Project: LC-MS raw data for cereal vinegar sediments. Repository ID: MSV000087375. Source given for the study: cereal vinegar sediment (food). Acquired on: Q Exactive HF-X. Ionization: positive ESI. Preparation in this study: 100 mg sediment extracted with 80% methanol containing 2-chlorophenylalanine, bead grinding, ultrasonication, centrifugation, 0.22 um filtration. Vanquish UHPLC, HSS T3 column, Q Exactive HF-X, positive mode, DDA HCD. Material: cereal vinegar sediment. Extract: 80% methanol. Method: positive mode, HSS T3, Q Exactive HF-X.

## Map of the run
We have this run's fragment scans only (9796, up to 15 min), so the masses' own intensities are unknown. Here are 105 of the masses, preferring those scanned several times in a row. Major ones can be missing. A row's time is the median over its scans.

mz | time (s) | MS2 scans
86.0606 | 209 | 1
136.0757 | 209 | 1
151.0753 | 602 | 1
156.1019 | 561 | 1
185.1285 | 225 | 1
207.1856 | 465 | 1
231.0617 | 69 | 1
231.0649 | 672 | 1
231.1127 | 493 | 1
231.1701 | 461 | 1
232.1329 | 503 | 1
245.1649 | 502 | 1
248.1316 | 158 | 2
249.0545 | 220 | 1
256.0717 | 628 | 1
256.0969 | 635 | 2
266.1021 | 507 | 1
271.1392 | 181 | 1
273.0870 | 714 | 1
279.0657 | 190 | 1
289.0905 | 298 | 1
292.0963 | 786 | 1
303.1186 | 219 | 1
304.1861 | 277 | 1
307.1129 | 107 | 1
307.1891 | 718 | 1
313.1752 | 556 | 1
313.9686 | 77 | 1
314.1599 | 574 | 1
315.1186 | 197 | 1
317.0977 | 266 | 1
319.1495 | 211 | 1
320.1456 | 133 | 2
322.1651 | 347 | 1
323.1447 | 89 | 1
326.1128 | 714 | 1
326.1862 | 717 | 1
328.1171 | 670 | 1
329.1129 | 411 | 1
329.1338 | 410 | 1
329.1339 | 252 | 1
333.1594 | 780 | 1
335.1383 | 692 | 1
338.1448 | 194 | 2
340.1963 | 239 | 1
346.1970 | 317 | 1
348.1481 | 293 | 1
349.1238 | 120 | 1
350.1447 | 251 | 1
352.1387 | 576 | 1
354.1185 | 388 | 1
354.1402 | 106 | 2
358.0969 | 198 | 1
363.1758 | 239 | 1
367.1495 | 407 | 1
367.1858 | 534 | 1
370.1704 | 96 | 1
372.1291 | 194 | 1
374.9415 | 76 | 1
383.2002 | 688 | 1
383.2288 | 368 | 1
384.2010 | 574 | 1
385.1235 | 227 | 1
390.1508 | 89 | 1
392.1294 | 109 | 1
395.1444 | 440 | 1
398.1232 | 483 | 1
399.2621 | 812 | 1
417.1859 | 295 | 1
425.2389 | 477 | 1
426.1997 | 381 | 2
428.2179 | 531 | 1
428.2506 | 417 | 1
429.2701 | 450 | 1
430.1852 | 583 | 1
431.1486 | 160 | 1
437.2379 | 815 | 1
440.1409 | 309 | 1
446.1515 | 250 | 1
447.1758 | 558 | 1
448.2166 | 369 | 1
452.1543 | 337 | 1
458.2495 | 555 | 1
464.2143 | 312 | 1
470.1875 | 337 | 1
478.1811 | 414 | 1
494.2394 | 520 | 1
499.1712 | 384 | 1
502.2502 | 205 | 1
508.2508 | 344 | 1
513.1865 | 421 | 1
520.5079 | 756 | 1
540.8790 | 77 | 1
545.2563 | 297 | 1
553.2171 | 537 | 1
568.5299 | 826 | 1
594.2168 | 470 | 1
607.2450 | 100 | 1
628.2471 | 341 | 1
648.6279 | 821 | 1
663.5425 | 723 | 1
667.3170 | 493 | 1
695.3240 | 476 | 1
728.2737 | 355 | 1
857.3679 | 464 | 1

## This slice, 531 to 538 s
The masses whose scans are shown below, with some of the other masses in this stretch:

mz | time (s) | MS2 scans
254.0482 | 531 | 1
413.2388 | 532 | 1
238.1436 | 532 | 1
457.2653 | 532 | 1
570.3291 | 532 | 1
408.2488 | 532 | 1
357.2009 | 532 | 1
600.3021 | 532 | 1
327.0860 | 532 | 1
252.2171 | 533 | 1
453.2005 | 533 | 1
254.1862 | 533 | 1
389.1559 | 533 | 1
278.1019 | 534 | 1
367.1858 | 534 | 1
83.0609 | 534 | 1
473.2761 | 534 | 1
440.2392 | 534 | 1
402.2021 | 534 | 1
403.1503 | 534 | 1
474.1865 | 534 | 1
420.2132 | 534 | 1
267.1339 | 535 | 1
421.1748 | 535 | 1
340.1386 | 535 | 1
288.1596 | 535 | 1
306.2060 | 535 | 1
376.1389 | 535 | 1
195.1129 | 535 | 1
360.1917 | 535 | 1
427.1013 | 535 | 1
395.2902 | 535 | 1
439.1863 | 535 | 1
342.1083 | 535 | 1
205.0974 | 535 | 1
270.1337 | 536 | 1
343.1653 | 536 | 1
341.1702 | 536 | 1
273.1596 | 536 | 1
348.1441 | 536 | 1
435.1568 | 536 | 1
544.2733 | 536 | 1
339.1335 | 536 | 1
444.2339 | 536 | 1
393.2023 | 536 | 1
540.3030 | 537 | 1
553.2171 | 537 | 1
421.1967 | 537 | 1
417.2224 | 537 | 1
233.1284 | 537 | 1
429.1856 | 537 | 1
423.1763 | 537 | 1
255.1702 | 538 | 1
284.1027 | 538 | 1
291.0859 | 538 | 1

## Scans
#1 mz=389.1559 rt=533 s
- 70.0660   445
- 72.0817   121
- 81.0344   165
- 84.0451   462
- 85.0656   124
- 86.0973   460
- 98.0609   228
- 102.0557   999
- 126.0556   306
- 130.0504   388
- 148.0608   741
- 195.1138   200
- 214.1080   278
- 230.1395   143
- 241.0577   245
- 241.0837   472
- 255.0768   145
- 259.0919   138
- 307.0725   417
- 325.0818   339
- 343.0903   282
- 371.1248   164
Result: Assigned ions: 241.0837 C10H13N2O5+, 148.0608 C5H10NO4+, 102.0557 C4H8NO2+. C16H25N2O9+; most likely C16H24N2O9 as [M+H]+. No structure assigned. Likely class: Carboxylic acids and derivatives.

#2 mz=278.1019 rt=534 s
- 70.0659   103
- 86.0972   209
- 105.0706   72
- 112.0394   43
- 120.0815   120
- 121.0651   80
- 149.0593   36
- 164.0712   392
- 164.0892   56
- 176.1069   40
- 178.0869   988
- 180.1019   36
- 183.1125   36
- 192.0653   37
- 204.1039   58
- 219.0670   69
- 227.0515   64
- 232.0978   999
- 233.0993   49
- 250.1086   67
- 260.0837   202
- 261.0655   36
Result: Fragment formulas: 232.0978 C13H14NO3+, 178.0869 C10H12NO2+, 164.0712 C9H10NO2+, 121.0651 C8H9O+, 120.0815 C8H10N+, 70.0659 C4H8N+. C14H16NO5+; most likely C14H15NO5 as [M+H]+. No structure assigned.

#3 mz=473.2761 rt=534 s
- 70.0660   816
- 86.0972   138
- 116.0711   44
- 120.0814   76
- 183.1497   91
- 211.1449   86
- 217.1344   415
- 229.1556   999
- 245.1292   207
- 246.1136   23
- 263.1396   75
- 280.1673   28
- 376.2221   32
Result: Assigned product ions: 245.1292 C14H17N2O2+, 229.1556 C11H21N2O3+, 217.1344 C13H17N2O+, 183.1497 C10H19N2O+, 86.0972 C5H12N+, 70.0660 C4H8N+. C25H37N4O5+; most likely C25H36N4O5 as [M+H]+. No structure assigned. Likely class: Polypeptides.
Ranked candidates for C25H36N4O5 [M+H]+:
  0.16 CCC(C)C(NC(=O)C1CCCN1C(=O)C(Cc1ccccc1)NC(=O)C1CCCN1)C(=O)O (in silico)
  0.05 CC(C)CC(NC(=O)C1CCCN1C(=O)C(Cc1ccccc1)NC(=O)C1CCCN1)C(=O)O (in silico)
  0.79 something else

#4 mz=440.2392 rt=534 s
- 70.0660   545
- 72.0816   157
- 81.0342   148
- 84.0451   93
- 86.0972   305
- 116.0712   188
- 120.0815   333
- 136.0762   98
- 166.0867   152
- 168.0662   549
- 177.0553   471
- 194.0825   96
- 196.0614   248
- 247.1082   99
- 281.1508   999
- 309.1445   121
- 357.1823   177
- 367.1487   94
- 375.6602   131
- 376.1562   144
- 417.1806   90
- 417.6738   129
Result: Composition C21H34N3O7+; not identified further. This ion alone may not settle the call.

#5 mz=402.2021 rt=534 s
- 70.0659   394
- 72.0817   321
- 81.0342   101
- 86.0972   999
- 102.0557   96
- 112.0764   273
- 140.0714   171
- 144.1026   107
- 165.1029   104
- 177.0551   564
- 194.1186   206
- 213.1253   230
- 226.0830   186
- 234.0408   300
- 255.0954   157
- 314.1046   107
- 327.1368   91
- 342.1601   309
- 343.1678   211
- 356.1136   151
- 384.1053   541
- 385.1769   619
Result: Tentative formulas, best first: C21H28N3O5+, score 0.88. If C21H28N3O5+: assigned product ions: 385.1769 C21H25N2O5+, 86.0972 C5H12N+. Neutral losses: NH3 to 385.1769.

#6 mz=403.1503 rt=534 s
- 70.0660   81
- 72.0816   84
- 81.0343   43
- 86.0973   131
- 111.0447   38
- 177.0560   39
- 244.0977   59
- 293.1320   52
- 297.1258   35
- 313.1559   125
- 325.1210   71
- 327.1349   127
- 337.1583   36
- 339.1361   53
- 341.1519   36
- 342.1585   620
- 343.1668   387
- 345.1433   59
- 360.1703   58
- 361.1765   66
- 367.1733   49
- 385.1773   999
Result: By mass alone: 86.0973 C5H12N+, 72.0816 C4H10N+, 70.0660 C4H8N+.

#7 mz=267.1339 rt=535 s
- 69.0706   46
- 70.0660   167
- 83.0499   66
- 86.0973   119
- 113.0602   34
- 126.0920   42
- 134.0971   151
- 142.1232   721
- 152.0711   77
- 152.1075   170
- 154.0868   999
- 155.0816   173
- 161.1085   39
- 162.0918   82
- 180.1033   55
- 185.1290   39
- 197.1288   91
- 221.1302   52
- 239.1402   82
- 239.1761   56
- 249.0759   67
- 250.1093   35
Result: Fragment formulas: 154.0868 C8H12NO2+, 142.1232 C8H16NO+. Composition C13H19N2O4+; not identified further.

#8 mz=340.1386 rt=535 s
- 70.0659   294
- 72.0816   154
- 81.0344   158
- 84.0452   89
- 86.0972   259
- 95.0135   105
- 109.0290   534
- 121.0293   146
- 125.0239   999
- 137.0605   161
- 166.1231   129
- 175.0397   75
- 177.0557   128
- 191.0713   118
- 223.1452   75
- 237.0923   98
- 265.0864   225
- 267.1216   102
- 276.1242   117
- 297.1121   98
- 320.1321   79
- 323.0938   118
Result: C19H19N2O4+; most likely C19H18N2O4 as [M+H]+. No structure assigned. The selected precursor is its M+1 isotope peak.

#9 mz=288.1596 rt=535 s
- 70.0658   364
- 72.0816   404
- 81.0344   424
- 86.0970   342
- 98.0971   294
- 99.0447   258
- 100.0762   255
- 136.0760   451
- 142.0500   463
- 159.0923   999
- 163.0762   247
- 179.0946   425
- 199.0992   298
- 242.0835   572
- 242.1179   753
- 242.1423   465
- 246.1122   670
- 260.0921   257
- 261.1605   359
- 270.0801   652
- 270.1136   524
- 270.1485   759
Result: C17H22NO3+; most likely C17H21NO3 as [M+H]+. No structure assigned.
Ranked candidates for C17H21NO3 [M+H]+:
  0.07 Maritidine, COc1cc2c(cc1OC)C13C=CC(O)CC1N(CC3)C2
  0.04 Pluviine, COc1cc2c(cc1OC)C1C(O)CC=C3CCN(C2)C31
  0.89 something else

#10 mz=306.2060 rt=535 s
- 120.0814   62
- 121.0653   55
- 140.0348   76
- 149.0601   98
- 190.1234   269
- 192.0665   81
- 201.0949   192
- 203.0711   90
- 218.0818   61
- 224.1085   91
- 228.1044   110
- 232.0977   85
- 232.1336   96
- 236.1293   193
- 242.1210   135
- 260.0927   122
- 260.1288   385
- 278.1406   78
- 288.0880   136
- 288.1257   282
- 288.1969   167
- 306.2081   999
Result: C18H28NO3+; most likely C18H27NO3 as [M+H]+. No structure assigned.

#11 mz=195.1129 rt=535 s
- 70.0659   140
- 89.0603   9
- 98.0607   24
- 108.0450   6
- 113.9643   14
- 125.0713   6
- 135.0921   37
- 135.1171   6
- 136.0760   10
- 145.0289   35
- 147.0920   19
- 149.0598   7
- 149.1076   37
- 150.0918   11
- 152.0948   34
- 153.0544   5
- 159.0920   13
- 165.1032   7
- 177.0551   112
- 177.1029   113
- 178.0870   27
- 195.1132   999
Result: Peaks explained: 178.0870 C10H12NO2+, 177.1029 C10H13N2O+, 149.1076 C9H13N2+, 135.0921 C8H11N2+, 98.0607 C5H8NO+, 70.0659 C4H8N+. Composition C10H15N2O2+; not identified further.
Ranked candidates for C10H14N2O2 [M+H]+:
  0.14 O=C1C2CCCN2C(=O)C2CCCN12
  0.06 Laccarin, CC(O)=C1C(O)=NC2C1=NCCC2C
  0.80 something else

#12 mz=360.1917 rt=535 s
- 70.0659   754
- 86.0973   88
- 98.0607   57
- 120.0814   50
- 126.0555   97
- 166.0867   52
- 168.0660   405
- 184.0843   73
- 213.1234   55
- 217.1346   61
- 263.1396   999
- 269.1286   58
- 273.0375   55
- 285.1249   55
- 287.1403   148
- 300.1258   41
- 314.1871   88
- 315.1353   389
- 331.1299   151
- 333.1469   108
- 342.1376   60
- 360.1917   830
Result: Fragments: 263.1396 C14H19N2O3+, 70.0659 C4H8N+. Composition C19H26N3O4+; not identified further. Likely class: Polypeptides.

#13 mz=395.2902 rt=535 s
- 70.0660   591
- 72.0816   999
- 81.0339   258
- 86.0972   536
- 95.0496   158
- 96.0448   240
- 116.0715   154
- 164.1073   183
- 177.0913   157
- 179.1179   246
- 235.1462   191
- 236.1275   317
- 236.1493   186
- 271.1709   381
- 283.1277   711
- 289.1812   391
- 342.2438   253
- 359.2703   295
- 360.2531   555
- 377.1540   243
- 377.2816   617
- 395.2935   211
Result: Assigned ions: 377.2816 C22H37N2O3+, 72.0816 C4H10N+. Best ion formula, uncertain: C22H39N2O4+.
Ranked candidates for C22H38N2O4 [M+H]+:
  0.29 CN(C)CCOC(=O)CC12CC3CC(C1)CC(CC(=O)OCCN(C)C)(C3)C2
  0.71 something else

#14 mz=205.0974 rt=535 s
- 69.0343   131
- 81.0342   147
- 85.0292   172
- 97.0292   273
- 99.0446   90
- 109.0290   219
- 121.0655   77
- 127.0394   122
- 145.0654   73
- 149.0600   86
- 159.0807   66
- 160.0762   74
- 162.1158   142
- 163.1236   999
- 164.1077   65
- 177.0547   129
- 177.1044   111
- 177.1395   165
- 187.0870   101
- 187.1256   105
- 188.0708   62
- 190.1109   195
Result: Peaks explained: 109.0290 C6H5O2+, 97.0292 C5H5O2+, 85.0292 C4H5O2+. Best ion formula, uncertain: C11H13N2O2+.

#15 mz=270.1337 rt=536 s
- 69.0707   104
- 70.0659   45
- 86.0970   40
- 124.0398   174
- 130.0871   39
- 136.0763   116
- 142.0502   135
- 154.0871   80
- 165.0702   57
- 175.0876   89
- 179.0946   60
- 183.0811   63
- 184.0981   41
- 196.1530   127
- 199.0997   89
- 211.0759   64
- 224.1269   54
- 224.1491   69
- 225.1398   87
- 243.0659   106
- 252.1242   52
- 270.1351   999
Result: Best ion formula, uncertain: C13H20NO5+.
Ranked candidates for C13H19NO5 [M+H]+:
  0.11 tert-butyl 3-[2-(2,5-dioxopyrrol-1-yl)ethoxy]propanoate, CC(C)(C)OC(=O)CCOCCN1C(=O)C=CC1=O
  0.89 something else

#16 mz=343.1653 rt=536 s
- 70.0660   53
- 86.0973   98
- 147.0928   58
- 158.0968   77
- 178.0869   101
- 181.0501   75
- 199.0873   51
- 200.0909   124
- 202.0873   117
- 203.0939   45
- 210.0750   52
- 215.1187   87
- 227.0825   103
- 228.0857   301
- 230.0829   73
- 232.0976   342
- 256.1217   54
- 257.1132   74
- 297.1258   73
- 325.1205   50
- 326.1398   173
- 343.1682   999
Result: Fragment formulas: 326.1398 C19H20NO4+, 232.0976 C13H14NO3+. C19H23N2O4+; most likely C19H22N2O4 as [M+H]+. No structure assigned.

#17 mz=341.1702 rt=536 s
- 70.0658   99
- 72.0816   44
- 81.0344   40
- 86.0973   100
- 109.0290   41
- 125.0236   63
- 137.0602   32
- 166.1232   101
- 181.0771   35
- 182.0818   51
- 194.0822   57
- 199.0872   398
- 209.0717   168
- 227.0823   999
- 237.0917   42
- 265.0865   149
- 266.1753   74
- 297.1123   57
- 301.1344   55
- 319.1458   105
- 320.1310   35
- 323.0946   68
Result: Tentative formulas, best first: C16H25N2O6+, score 0.29. By mass alone: 166.1232 C10H16NO+, 125.0236 C6H5O3+, 86.0973 C5H12N+, 70.0658 C4H8N+.

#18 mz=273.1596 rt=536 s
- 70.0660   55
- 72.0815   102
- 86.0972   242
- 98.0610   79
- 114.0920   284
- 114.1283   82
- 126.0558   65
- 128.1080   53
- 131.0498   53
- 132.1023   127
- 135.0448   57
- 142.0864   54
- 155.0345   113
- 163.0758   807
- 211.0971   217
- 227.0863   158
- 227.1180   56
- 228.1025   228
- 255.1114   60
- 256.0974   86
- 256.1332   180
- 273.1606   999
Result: Assigned product ions: 163.0758 C10H11O2+, 114.0920 C6H12NO+. C16H21N2O2+; most likely C16H20N2O2 as [M+H]+. No structure assigned.

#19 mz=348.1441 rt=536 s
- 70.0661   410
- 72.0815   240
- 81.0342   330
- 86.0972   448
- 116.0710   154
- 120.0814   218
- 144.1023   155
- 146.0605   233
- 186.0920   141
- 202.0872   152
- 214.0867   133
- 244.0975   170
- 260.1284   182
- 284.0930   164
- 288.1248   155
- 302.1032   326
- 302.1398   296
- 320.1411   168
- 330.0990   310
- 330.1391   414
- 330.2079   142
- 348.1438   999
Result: Assigned product ions: 86.0972 C5H12N+, 81.0342 C5H5O+, 70.0661 C4H8N+. C18H22NO6+; most likely C18H21NO6 as [M+H]+. No structure assigned.

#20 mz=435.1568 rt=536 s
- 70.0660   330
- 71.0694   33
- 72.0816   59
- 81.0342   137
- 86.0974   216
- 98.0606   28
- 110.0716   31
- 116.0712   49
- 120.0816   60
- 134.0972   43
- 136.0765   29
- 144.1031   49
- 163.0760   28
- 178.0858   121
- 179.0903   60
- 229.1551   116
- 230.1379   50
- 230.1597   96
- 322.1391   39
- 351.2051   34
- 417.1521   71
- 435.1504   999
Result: By mass alone: 120.0816 C8H10N+, 86.0974 C5H12N+, 81.0342 C5H5O+, 72.0816 C4H10N+, 70.0660 C4H8N+. Often a marker: 120.0816 (phenylalanine immonium), 86.0974 (leucine or isoleucine immonium), 70.0660 (proline immonium); isomers are possible.

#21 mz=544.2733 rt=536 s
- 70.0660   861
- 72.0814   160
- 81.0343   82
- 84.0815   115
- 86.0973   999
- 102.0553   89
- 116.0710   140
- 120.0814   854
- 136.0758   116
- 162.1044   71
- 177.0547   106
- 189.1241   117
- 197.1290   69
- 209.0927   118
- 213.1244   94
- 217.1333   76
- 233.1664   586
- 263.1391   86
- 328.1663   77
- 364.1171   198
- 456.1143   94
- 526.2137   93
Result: By mass alone: 120.0814 C8H10N+, 116.0710 C5H10NO2+, 86.0973 C5H12N+, 72.0814 C4H10N+, 70.0660 C4H8N+. Often a marker: 120.0814 (phenylalanine immonium), 86.0973 (leucine or isoleucine immonium), 70.0660 (proline immonium); isomers are possible.

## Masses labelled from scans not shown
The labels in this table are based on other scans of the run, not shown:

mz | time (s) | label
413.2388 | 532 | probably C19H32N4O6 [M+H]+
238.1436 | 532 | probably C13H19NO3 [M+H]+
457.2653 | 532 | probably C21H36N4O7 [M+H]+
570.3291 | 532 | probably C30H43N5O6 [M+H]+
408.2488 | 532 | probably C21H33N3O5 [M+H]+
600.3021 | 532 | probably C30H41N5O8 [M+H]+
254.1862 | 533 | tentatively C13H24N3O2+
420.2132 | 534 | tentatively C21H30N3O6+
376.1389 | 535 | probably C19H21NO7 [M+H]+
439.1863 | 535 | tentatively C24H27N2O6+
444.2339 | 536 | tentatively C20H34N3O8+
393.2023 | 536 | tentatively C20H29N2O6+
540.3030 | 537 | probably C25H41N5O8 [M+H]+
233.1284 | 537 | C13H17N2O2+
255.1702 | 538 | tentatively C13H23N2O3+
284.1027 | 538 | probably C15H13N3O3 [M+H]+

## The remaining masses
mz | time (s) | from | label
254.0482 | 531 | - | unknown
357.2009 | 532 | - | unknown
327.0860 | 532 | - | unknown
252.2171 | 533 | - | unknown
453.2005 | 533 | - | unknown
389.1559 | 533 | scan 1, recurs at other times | probably C16H24N2O9 [M+H]+ (perhaps background, or a peak's tail)
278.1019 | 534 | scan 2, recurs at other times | probably C14H15NO5 [M+H]+ (perhaps background, or a peak's tail)
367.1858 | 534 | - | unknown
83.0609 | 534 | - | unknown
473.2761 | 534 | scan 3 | probably C25H36N4O5 [M+H]+
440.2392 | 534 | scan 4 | probably C21H34N3O7+
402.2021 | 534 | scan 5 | unknown
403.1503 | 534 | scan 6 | unknown
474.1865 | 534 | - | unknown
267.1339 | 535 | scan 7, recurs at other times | C13H19N2O4+ (perhaps background, or a peak's tail)
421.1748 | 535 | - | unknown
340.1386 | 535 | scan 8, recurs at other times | perhaps an isotope peak of C19H19N2O4+ (perhaps background, or a peak's tail)
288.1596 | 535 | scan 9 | probably C17H21NO3 [M+H]+
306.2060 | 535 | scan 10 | probably C18H27NO3 [M+H]+
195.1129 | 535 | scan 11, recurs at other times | C10H15N2O2+ (perhaps background, or a peak's tail)
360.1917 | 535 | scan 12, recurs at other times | C19H26N3O4+ (perhaps background, or a peak's tail)
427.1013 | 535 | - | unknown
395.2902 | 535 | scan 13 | tentatively C22H39N2O4+
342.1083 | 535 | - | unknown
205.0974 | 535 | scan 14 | tentatively C11H13N2O2+
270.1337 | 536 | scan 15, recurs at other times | tentatively C13H20NO5+ (perhaps background, or a peak's tail)
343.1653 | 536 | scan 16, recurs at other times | probably C19H22N2O4 [M+H]+ (perhaps background, or a peak's tail)
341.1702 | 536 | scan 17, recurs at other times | unknown (perhaps background, or a peak's tail)
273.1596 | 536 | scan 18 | probably C16H20N2O2 [M+H]+
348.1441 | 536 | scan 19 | probably C18H21NO6 [M+H]+
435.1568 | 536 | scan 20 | unknown
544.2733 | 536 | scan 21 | unknown
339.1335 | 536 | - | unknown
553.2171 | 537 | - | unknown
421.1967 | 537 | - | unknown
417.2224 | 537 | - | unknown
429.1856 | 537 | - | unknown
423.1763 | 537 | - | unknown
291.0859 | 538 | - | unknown